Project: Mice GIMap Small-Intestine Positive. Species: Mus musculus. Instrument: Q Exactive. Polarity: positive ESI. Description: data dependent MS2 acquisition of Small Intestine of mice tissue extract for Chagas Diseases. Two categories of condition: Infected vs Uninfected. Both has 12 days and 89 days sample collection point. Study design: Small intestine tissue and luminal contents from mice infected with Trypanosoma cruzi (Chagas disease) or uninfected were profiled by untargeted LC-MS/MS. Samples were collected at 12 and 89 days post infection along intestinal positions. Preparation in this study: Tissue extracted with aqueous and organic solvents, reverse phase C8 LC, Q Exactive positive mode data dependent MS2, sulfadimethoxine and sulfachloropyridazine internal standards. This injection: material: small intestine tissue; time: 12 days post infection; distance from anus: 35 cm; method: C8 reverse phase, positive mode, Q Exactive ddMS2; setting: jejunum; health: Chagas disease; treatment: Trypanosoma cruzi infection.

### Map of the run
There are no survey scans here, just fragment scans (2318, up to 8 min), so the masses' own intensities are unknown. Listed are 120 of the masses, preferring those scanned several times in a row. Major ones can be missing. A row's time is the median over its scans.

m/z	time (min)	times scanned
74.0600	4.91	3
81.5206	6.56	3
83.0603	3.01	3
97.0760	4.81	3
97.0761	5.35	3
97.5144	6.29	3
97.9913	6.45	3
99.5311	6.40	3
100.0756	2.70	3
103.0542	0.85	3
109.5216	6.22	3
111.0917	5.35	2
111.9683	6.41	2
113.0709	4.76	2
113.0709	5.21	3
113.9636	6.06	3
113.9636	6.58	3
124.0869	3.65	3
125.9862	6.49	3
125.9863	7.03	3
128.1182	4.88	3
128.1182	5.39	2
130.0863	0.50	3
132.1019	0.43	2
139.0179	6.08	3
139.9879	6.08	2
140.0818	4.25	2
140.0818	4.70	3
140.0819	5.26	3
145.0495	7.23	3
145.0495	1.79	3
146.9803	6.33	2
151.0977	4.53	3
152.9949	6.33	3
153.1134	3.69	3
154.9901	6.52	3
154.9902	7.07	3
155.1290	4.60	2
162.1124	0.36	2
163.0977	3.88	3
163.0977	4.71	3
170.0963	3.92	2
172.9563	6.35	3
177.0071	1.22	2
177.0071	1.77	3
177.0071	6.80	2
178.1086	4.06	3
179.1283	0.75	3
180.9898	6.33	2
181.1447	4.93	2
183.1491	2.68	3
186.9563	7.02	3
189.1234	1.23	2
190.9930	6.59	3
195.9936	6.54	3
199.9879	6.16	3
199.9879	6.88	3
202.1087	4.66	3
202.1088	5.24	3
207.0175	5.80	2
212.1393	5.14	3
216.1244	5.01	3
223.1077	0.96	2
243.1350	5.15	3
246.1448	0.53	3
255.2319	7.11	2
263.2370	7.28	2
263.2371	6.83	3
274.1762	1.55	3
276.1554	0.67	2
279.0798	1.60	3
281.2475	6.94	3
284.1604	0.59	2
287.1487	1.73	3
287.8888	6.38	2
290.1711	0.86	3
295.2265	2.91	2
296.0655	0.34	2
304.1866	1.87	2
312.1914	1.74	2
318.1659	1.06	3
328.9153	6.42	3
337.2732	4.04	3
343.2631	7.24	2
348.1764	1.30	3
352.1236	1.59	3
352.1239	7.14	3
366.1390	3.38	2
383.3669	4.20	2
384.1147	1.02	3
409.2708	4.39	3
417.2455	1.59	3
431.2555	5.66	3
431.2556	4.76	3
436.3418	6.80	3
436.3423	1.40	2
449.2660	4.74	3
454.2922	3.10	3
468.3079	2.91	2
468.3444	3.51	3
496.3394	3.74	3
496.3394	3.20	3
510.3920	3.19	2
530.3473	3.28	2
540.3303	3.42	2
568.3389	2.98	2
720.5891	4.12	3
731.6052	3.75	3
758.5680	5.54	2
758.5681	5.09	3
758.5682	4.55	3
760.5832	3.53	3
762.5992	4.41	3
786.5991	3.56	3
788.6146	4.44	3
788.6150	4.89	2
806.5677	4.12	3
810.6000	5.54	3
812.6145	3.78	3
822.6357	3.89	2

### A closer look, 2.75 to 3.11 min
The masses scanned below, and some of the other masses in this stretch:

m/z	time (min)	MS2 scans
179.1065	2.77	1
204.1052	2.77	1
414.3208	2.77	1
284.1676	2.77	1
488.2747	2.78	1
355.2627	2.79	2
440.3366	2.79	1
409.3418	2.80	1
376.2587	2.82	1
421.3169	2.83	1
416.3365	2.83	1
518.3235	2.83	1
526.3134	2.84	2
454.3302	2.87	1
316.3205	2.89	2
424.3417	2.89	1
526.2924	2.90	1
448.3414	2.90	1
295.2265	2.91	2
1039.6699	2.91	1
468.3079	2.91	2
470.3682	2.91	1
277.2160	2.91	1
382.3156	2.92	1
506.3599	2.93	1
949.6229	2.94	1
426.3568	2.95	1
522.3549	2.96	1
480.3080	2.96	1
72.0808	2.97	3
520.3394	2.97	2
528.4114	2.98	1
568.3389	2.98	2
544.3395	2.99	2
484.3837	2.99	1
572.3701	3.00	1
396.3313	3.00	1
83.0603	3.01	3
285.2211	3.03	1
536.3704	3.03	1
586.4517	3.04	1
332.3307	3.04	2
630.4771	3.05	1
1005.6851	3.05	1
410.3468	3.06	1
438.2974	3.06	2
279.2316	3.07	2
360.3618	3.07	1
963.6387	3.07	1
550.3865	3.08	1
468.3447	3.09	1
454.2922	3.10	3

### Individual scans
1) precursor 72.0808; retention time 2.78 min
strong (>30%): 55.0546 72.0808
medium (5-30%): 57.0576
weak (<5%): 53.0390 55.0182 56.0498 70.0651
The ion is C4H10N+. May be an in-source fragment.
Peak assignments:
  m/z 55.0546 C4H7+
  m/z 56.0498 C3H6N+
  m/z 72.0808 C4H10N+ (precursor)

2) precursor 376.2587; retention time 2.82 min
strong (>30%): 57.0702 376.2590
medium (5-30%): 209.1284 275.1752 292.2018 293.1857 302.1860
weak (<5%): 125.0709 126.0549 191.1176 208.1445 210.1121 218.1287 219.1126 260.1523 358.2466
Likely CC(C)(C)C(=O)Nc1cc(NC(=O)C(C)(C)C)cc(NC(=O)C(C)(C)C)c1 (C21H33N3O3, [M+H]+). Likely class: Benzene and substituted derivatives.
Peak assignments:
  m/z 57.0702 C4H9+ from *C(C)(C)C
  m/z 125.0709 C6H9N2O+
  m/z 126.0549 C6H8NO2+
  m/z 208.1445 C11H18N3O+
  m/z 209.1284 C11H17N2O2+
  m/z 218.1287 C12H16N3O+
  m/z 219.1126 C12H15N2O2+
  m/z 275.1752 C16H23N2O2+ from *c1cc(NC(=O)C(C)(C)C)cc(NC(=O)C(C)(C)C)c1
  m/z 292.2018 C16H26N3O2+ from *Nc1cc(NC(=O)C(C)(C)C)cc(NC(=O)C(C)(C)C)c1
  m/z 293.1857 C16H25N2O3+
  m/z 302.1860 C17H24N3O2+
  m/z 376.2590 C21H34N3O3+ (precursor)
Possible structures for C21H33N3O3 [M+H]+ (probability):
  CC(C)(C)C(=O)Nc1cc(NC(=O)C(C)(C)C)cc(NC(=O)C(C)(C)C)c1 (0.75)
  something else (0.25)

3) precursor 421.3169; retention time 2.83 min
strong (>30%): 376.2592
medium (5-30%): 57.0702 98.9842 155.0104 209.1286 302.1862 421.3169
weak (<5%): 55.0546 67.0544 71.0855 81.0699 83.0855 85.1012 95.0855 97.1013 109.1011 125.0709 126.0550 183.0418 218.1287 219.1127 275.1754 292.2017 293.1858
Tentative composition C23H41N4O3+.
Peak assignments:
  m/z 57.0702 C4H9+
  m/z 209.1286 C11H17N2O2+
  m/z 275.1754 C16H23N2O2+
  m/z 293.1858 C16H25N2O3+
  m/z 376.2592 C21H34N3O3+
  m/z 421.3169 C23H41N4O3+ (precursor)

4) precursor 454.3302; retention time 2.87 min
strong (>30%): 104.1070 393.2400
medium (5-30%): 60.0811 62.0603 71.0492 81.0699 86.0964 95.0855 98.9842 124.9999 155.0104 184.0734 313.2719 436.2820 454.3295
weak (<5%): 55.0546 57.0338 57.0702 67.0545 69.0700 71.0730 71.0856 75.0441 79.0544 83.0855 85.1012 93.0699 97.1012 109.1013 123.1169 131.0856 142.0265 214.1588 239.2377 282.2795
Probably LPC O-14:0, C22H48NO6P, as [M+H]+.
Peak assignments:
  m/z 57.0702 C4H9+
  m/z 60.0811 C3H10N+
  m/z 62.0603 C2H8NO+
  m/z 67.0545 C5H7+
  m/z 69.0700 C5H9+
  m/z 71.0492 C4H7O+
  m/z 81.0699 C6H9+
  m/z 83.0855 C6H11+
  m/z 86.0964 C5H12N+
  m/z 95.0855 C7H11+
  m/z 98.9842 H4O4P+
  m/z 104.1070 C5H14NO+
  m/z 109.1013 C8H13+
  m/z 124.9999 C2H6O4P+
  m/z 155.0104 C3H8O5P+
  m/z 184.0734 C5H15NO4P+
  m/z 454.3295 C22H49NO6P+ (precursor)

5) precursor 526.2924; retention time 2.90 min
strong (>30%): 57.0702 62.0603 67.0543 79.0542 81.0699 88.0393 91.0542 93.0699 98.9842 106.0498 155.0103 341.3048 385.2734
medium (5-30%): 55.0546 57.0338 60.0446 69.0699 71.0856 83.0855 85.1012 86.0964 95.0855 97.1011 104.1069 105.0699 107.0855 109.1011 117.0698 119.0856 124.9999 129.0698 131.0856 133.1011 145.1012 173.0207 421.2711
Tentative composition C27H45NO7P+.
Peak assignments:
  m/z 55.0546 C4H7+
  m/z 57.0338 C3H5O+
  m/z 57.0702 C4H9+
  m/z 60.0446 C2H6NO+
  m/z 62.0603 C2H8NO+
  m/z 67.0543 C5H7+
  m/z 69.0699 C5H9+
  m/z 71.0856 C5H11+
  m/z 79.0542 C6H7+
  m/z 81.0699 C6H9+
  m/z 83.0855 C6H11+
  m/z 85.1012 C6H13+
  m/z 86.0964 C5H12N+
  m/z 88.0393 C3H6NO2+
  m/z 91.0542 C7H7+
  m/z 93.0699 C7H9+
  m/z 95.0855 C7H11+
  m/z 97.1011 C7H13+
  m/z 98.9842 H4O4P+
  m/z 104.1069 C5H14NO+
  m/z 105.0699 C8H9+
  m/z 106.0498 C3H8NO3+
  m/z 107.0855 C8H11+
  m/z 109.1011 C8H13+
  m/z 117.0698 C9H9+
  m/z 119.0856 C9H11+
  m/z 124.9999 C2H6O4P+
  m/z 129.0698 C10H9+
  m/z 131.0856 C10H11+
  m/z 133.1011 C10H13+
  m/z 145.1012 C11H13+
  m/z 155.0103 C3H8O5P+
  m/z 173.0207 C3H10O6P+
  m/z 341.3048 C21H41O3+
  m/z 385.2734 C25H37O3+
  m/z 421.2711 C21H42O6P+

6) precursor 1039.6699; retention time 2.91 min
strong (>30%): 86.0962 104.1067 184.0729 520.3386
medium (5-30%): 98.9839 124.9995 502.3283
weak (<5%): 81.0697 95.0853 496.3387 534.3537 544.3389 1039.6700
Tentative composition C52H101N2O14P2+.
Peak assignments:
  m/z 86.0962 C5H12N+
  m/z 98.9839 H4O4P+
  m/z 104.1067 C5H14NO+
  m/z 124.9995 C2H6O4P+
  m/z 184.0729 C5H15NO4P+
  m/z 502.3283 C26H49NO6P+
  m/z 1039.6700 C52H101N2O14P2+ (precursor)

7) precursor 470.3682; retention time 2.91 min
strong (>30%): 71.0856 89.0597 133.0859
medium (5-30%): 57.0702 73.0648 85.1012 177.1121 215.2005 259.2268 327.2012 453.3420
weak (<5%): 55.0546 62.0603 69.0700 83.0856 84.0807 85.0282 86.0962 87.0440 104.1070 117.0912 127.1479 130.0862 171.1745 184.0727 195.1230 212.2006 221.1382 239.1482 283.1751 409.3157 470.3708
[M+NH4]+ of C23H48O8; best candidate, uncertain: CCCCCCCCCOCCOCCOCCOCCOCCOCCOCCO. Likely class: Organooxygen compounds.
Peak assignments:
  m/z 57.0702 C4H9+
  m/z 69.0700 C5H9+
  m/z 71.0856 C5H11+
  m/z 73.0648 C4H9O+
  m/z 85.1012 C6H13+
  m/z 87.0440 C4H7O2+
  m/z 89.0597 C4H9O2+
  m/z 117.0912 C6H13O2+
  m/z 133.0859 C6H13O3+
  m/z 177.1121 C8H17O4+
  m/z 215.2005 C13H27O2+
  m/z 327.2012 C14H31O8+
  m/z 453.3420 C23H49O8+
  m/z 470.3708 C23H52NO8+ (precursor)
Possible structures for C23H48O8 [M+NH4]+ (probability):
  CCCCCCCCCOCCOCCOCCOCCOCCOCCOCCO (0.60)
  something else (0.40)

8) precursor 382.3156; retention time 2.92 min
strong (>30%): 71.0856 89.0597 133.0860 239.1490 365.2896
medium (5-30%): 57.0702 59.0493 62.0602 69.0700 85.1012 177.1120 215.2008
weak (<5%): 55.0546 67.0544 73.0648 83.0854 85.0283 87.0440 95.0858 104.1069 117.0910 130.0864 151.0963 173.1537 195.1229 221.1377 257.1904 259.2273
[M+NH4]+ of C19H40O6; a weak lead is 3,6,9,12,15-Pentaoxatetracosan-1-ol, CCCCCCCCCOCCOCCOCCOCCOCCO or something close to it.
Peak assignments:
  m/z 57.0702 C4H9+
  m/z 59.0493 C3H7O+
  m/z 69.0700 C5H9+
  m/z 71.0856 C5H11+
  m/z 73.0648 C4H9O+
  m/z 85.1012 C6H13+
  m/z 89.0597 C4H9O2+
  m/z 133.0860 C6H13O3+
  m/z 177.1120 C8H17O4+
  m/z 239.1490 C10H23O6+
  m/z 365.2896 C19H41O6+
Possible structures for C19H40O6 [M+NH4]+ (probability):
  3,6,9,12,15-Pentaoxatetracosan-1-ol, CCCCCCCCCOCCOCCOCCOCCOCCO (0.31)
  CC(C)CCCCCCOCCOCCOCCOCCOCCO (0.06)
  CCC(C)CCCCCOCCOCCOCCOCCOCCO (0.05)
  something else (0.58)

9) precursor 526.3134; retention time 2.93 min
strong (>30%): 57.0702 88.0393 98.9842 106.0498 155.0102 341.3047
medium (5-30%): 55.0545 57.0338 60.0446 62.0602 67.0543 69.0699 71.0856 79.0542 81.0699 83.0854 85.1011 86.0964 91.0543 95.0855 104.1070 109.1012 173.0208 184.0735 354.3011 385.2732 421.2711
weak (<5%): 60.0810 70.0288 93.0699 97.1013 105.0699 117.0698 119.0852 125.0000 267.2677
A weak lead: LPS 18:0, C24H48NO9P, [M+H]+.
Peak assignments:
  m/z 55.0545 C4H7+
  m/z 57.0338 C3H5O+
  m/z 57.0702 C4H9+
  m/z 60.0446 C2H6NO+
  m/z 62.0602 C2H8NO+
  m/z 67.0543 C5H7+
  m/z 69.0699 C5H9+
  m/z 71.0856 C5H11+
  m/z 79.0542 C6H7+
  m/z 81.0699 C6H9+
  m/z 83.0854 C6H11+
  m/z 85.1011 C6H13+
  m/z 86.0964 C5H12N+
  m/z 88.0393 C3H6NO2+
  m/z 91.0543 C7H7+
  m/z 93.0699 C7H9+
  m/z 95.0855 C7H11+
  m/z 97.1013 C7H13+
  m/z 98.9842 H4O4P+
  m/z 104.1070 C5H14NO+
  m/z 106.0498 C3H8NO3+
  m/z 109.1012 C8H13+
  m/z 155.0102 C3H8O5P+
  m/z 173.0208 C3H10O6P+
  m/z 184.0735 C5H15NO4P+
  m/z 341.3047 C21H41O3+
  m/z 354.3011 C21H40NO3+
  m/z 421.2711 C21H42O6P+

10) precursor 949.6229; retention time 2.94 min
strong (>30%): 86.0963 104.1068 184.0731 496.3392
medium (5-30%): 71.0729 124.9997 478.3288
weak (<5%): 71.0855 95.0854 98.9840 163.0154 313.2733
Small ions: 104.1068 C5H14NO+, 86.0963 C5H12N+.

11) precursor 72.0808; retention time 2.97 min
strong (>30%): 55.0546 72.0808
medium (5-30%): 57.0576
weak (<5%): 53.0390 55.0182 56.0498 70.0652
The ion is C4H10N+. May be an in-source fragment.
Peak assignments:
  m/z 55.0546 C4H7+
  m/z 56.0498 C3H6N+
  m/z 72.0808 C4H10N+ (precursor)

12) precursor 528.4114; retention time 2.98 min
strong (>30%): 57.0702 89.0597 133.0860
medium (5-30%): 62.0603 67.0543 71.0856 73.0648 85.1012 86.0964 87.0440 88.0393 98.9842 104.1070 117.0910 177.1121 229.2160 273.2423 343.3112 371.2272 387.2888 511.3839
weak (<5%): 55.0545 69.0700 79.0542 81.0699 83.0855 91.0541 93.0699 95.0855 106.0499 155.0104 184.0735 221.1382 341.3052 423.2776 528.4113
[M+NH4]+ of C26H54O9; a weak lead is CCCCCCCCCCOCCOCCOCCOCCOCCOCCOCCOCCO or something close to it. Likely class: Organooxygen compounds.
Peak assignments:
  m/z 55.0545 C4H7+
  m/z 57.0702 C4H9+
  m/z 67.0543 C5H7+
  m/z 69.0700 C5H9+
  m/z 71.0856 C5H11+
  m/z 73.0648 C4H9O+
  m/z 81.0699 C6H9+
  m/z 83.0855 C6H11+
  m/z 85.1012 C6H13+
  m/z 87.0440 C4H7O2+
  m/z 89.0597 C4H9O2+
  m/z 91.0541 C7H7+
  m/z 95.0855 C7H11+
  m/z 117.0910 C6H13O2+
  m/z 133.0860 C6H13O3+
  m/z 177.1121 C8H17O4+
  m/z 221.1382 C10H21O5+
  m/z 229.2160 C14H29O2+
  m/z 273.2423 C16H33O3+
  m/z 371.2272 C16H35O9+
  m/z 511.3839 C26H55O9+
  m/z 528.4113 C26H58NO9+ (precursor)

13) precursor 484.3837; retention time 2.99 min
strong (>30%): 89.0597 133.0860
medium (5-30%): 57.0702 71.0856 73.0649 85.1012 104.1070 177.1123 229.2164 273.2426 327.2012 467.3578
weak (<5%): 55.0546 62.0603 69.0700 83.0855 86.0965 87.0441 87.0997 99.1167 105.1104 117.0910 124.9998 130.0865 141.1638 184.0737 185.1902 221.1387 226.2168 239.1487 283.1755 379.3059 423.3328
[M+NH4]+ of C24H50O8; a weak lead is CCCCCCCCCCOCCOCCOCCOCCOCCOCCOCCO or something close to it.
Peak assignments:
  m/z 57.0702 C4H9+
  m/z 71.0856 C5H11+
  m/z 73.0649 C4H9O+
  m/z 85.1012 C6H13+
  m/z 87.0441 C4H7O2+
  m/z 89.0597 C4H9O2+
  m/z 133.0860 C6H13O3+
  m/z 177.1123 C8H17O4+
  m/z 221.1387 C10H21O5+
  m/z 229.2164 C14H29O2+
  m/z 327.2012 C14H31O8+
  m/z 467.3578 C24H51O8+

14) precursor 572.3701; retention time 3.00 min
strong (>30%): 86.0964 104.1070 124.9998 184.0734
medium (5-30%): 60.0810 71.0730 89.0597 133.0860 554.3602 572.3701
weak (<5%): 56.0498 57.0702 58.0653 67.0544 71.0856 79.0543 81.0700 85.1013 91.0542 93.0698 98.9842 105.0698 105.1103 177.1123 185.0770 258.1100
Tentative composition C28H56NNaO7P+. This ion alone may not settle the call.
Peak assignments:
  m/z 60.0810 C3H10N+
  m/z 86.0964 C5H12N+
  m/z 104.1070 C5H14NO+
  m/z 554.3602 C28H54NNaO6P+
  m/z 572.3701 C28H56NNaO7P+ (precursor)

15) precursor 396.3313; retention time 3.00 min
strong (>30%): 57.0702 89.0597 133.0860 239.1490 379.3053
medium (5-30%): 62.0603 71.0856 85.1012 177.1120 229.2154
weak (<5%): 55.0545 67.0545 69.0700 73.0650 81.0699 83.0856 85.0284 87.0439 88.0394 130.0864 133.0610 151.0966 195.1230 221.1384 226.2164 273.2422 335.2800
[M+NH4]+ of C20H42O6; a weak lead is 2-[2-[2-[2-(2-decoxyethoxy)ethoxy]ethoxy]ethoxy]ethanol, CCCCCCCCCCOCCOCCOCCOCCOCCO or something close to it.
Peak assignments:
  m/z 57.0702 C4H9+
  m/z 71.0856 C5H11+
  m/z 85.1012 C6H13+
  m/z 89.0597 C4H9O2+
  m/z 133.0860 C6H13O3+
  m/z 177.1120 C8H17O4+
  m/z 239.1490 C10H23O6+
  m/z 379.3053 C20H43O6+

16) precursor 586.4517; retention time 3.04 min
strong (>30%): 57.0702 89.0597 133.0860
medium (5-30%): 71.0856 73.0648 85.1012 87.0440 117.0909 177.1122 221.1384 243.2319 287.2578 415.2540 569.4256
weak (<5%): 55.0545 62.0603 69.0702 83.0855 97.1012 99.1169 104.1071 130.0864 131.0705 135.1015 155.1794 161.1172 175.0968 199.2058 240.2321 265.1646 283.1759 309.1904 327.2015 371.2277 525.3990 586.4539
[M+NH4]+ of C29H60O10; a weak lead is CCCCCCCCCCCOCCOCCOCCOCCOCCOCCOCCOCCOCCO or something close to it.
Peak assignments:
  m/z 57.0702 C4H9+
  m/z 71.0856 C5H11+
  m/z 73.0648 C4H9O+
  m/z 85.1012 C6H13+
  m/z 87.0440 C4H7O2+
  m/z 89.0597 C4H9O2+
  m/z 117.0909 C6H13O2+
  m/z 133.0860 C6H13O3+
  m/z 177.1122 C8H17O4+
  m/z 221.1384 C10H21O5+
  m/z 243.2319 C15H31O2+
  m/z 287.2578 C17H35O3+
  m/z 415.2540 C18H39O10+
  m/z 569.4256 C29H61O10+
  m/z 586.4539 C29H64NO10+ (precursor)

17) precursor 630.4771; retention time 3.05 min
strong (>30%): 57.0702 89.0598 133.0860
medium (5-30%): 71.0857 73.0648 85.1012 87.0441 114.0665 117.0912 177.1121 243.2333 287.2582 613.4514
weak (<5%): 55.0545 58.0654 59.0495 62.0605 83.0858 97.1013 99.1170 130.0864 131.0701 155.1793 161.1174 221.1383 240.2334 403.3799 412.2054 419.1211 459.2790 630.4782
[M+NH4]+ of C31H64O11; a weak lead is CCCCCCCCCCCOCCOCCOCCOCCOCCOCCOCCOCCOCCOCCO or something close to it.
Peak assignments:
  m/z 57.0702 C4H9+
  m/z 71.0857 C5H11+
  m/z 73.0648 C4H9O+
  m/z 85.1012 C6H13+
  m/z 87.0441 C4H7O2+
  m/z 89.0598 C4H9O2+
  m/z 117.0912 C6H13O2+
  m/z 133.0860 C6H13O3+
  m/z 177.1121 C8H17O4+
  m/z 221.1383 C10H21O5+
  m/z 287.2582 C17H35O3+
  m/z 459.2790 C20H43O11+
  m/z 613.4514 C31H65O11+
  m/z 630.4782 C31H68NO11+ (precursor)

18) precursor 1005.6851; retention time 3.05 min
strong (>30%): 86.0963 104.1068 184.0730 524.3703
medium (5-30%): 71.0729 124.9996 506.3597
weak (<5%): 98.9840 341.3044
Small ions: 104.1068 C5H14NO+, 86.0963 C5H12N+.

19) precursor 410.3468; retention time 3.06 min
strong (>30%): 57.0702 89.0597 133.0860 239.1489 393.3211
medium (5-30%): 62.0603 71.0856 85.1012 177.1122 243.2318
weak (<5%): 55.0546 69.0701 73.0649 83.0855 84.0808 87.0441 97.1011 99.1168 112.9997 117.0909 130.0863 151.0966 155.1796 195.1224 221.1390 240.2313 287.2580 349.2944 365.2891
[M+NH4]+ of C21H44O6; a weak lead is 2-[2-[2-[2-(2-undecoxyethoxy)ethoxy]ethoxy]ethoxy]ethanol, CCCCCCCCCCCOCCOCCOCCOCCOCCO or something close to it. Likely class: Organooxygen compounds.
Peak assignments:
  m/z 57.0702 C4H9+
  m/z 71.0856 C5H11+
  m/z 85.1012 C6H13+
  m/z 239.1489 C10H23O6+
  m/z 393.3211 C21H45O6+

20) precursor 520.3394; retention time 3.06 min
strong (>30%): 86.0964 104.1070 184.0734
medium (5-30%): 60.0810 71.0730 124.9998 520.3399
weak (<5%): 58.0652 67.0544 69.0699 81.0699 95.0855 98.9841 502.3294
Fragments are those of a lysophosphatidylcholine. Mass fits LPC 18:2, C26H50NO7P, as [M+H]+. Double-bond position and branching are not determined.
Peak assignments:
  m/z 60.0810 C3H10N+
  m/z 86.0964 C5H12N+
  m/z 104.1070 C5H14NO+
  m/z 124.9998 C2H6O4P+
  m/z 184.0734 C5H15NO4P+
  m/z 502.3294 C26H49NO6P+
  m/z 520.3399 C26H51NO7P+ (precursor)

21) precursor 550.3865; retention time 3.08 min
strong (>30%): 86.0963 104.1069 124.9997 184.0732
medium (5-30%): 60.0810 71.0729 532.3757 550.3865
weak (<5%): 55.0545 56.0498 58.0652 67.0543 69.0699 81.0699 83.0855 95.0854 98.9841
LPC 20:1, C28H56NO7P, [M+H]+; lysophosphatidylcholine by its class-specific fragments. Double-bond position and branching are not determined.
Peak assignments:
  m/z 60.0810 C3H10N+
  m/z 86.0963 C5H12N+
  m/z 104.1069 C5H14NO+
  m/z 124.9997 C2H6O4P+
  m/z 184.0732 C5H15NO4P+
  m/z 532.3757 C28H55NO6P+
  m/z 550.3865 C28H57NO7P+ (precursor)

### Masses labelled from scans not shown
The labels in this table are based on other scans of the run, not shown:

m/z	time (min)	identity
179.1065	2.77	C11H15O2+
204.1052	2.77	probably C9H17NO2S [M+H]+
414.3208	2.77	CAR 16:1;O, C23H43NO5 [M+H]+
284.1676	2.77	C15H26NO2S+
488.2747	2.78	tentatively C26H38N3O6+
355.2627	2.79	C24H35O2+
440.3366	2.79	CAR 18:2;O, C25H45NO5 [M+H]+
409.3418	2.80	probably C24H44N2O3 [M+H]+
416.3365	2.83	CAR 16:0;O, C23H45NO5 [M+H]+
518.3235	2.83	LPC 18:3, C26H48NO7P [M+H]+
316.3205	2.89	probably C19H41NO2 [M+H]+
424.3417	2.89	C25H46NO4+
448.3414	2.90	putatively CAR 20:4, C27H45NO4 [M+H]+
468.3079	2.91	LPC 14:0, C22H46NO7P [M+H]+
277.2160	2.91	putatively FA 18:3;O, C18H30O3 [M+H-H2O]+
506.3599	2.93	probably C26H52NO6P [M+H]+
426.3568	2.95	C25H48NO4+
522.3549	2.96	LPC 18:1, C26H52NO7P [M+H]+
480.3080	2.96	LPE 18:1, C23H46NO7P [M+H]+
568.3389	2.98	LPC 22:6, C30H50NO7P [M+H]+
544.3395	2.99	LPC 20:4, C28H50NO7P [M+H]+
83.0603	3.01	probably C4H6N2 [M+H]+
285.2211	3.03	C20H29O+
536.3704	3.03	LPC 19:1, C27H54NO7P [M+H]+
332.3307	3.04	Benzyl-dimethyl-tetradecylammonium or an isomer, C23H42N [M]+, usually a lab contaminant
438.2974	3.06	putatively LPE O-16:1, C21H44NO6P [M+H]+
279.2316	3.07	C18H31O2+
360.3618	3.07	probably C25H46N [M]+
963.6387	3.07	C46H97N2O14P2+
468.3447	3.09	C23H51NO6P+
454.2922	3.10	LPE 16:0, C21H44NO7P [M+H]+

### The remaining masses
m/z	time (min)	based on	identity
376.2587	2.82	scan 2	likely CC(C)(C)C(=O)Nc1cc(NC(=O)C(C)(C)C)cc(NC(=O)C(C)(C)C)c1, C21H33N3O3 [M+H]+, usually a lab contaminant
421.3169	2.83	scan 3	tentatively C23H41N4O3+
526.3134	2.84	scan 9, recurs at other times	tentatively LPS 18:0, C24H48NO9P [M+H]+ (perhaps background, or a peak's tail)
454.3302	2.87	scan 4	likely LPC O-14:0, C22H48NO6P [M+H]+
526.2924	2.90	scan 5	tentatively C27H45NO7P+
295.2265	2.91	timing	probably [M+H]+ of the molecule that gives 277.2160 (putatively FA 18:3;O)
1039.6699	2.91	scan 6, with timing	probably [2M+H]+ of the molecule that gives 520.3394 (LPC 18:2)
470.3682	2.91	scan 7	tentatively CCCCCCCCCOCCOCCOCCOCCOCCOCCOCCO, C23H48O8 [M+NH4]+, usually a lab contaminant
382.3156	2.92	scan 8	tentatively 3,6,9,12,15-Pentaoxatetracosan-1-ol or an isomer, C19H40O6 [M+NH4]+, usually a lab contaminant
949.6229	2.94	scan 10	not assigned
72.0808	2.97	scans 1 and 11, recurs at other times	C4H10N+ (perhaps background, or a peak's tail)
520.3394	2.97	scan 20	LPC 18:2, C26H50NO7P [M+H]+
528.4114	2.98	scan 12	tentatively CCCCCCCCCCOCCOCCOCCOCCOCCOCCOCCOCCO or an isomer, C26H54O9 [M+NH4]+, usually a lab contaminant
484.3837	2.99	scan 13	tentatively CCCCCCCCCCOCCOCCOCCOCCOCCOCCOCCO or an isomer, C24H50O8 [M+NH4]+, usually a lab contaminant
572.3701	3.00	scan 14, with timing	probably [M+Na]+ of the molecule that gives 550.3865 (LPC 20:1)
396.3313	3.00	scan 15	tentatively 2-[2-[2-[2-(2-decoxyethoxy)ethoxy]ethoxy]ethoxy]ethanol or an isomer, C20H42O6 [M+NH4]+, usually a lab contaminant
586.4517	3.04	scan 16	tentatively CCCCCCCCCCCOCCOCCOCCOCCOCCOCCOCCOCCOCCO or an isomer, C29H60O10 [M+NH4]+, usually a lab contaminant
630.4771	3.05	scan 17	tentatively CCCCCCCCCCCOCCOCCOCCOCCOCCOCCOCCOCCOCCOCCO or an isomer, C31H64O11 [M+NH4]+, usually a lab contaminant
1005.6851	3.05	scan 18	not assigned
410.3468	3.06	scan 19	tentatively 2-[2-[2-[2-(2-undecoxyethoxy)ethoxy]ethoxy]ethoxy]ethanol or an isomer, C21H44O6 [M+NH4]+, usually a lab contaminant
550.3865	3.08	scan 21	LPC 20:1, C28H56NO7P [M+H]+

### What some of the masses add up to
- At 2.91 min, 2 masses probably come from one molecule, putatively FA 18:3;O (C18H30O3): 277.2160 [M+H-H2O]+ and 295.2265 [M+H]+.
- At 2.97 min, 2 masses probably come from one molecule, LPC 18:2 (C26H50NO7P): 520.3394 [M+H]+ and 1039.6699 [2M+H]+.
- At 3.08 min, 2 masses probably come from one molecule, LPC 20:1 (C28H56NO7P): 550.3865 [M+H]+ and 572.3701 [M+Na]+.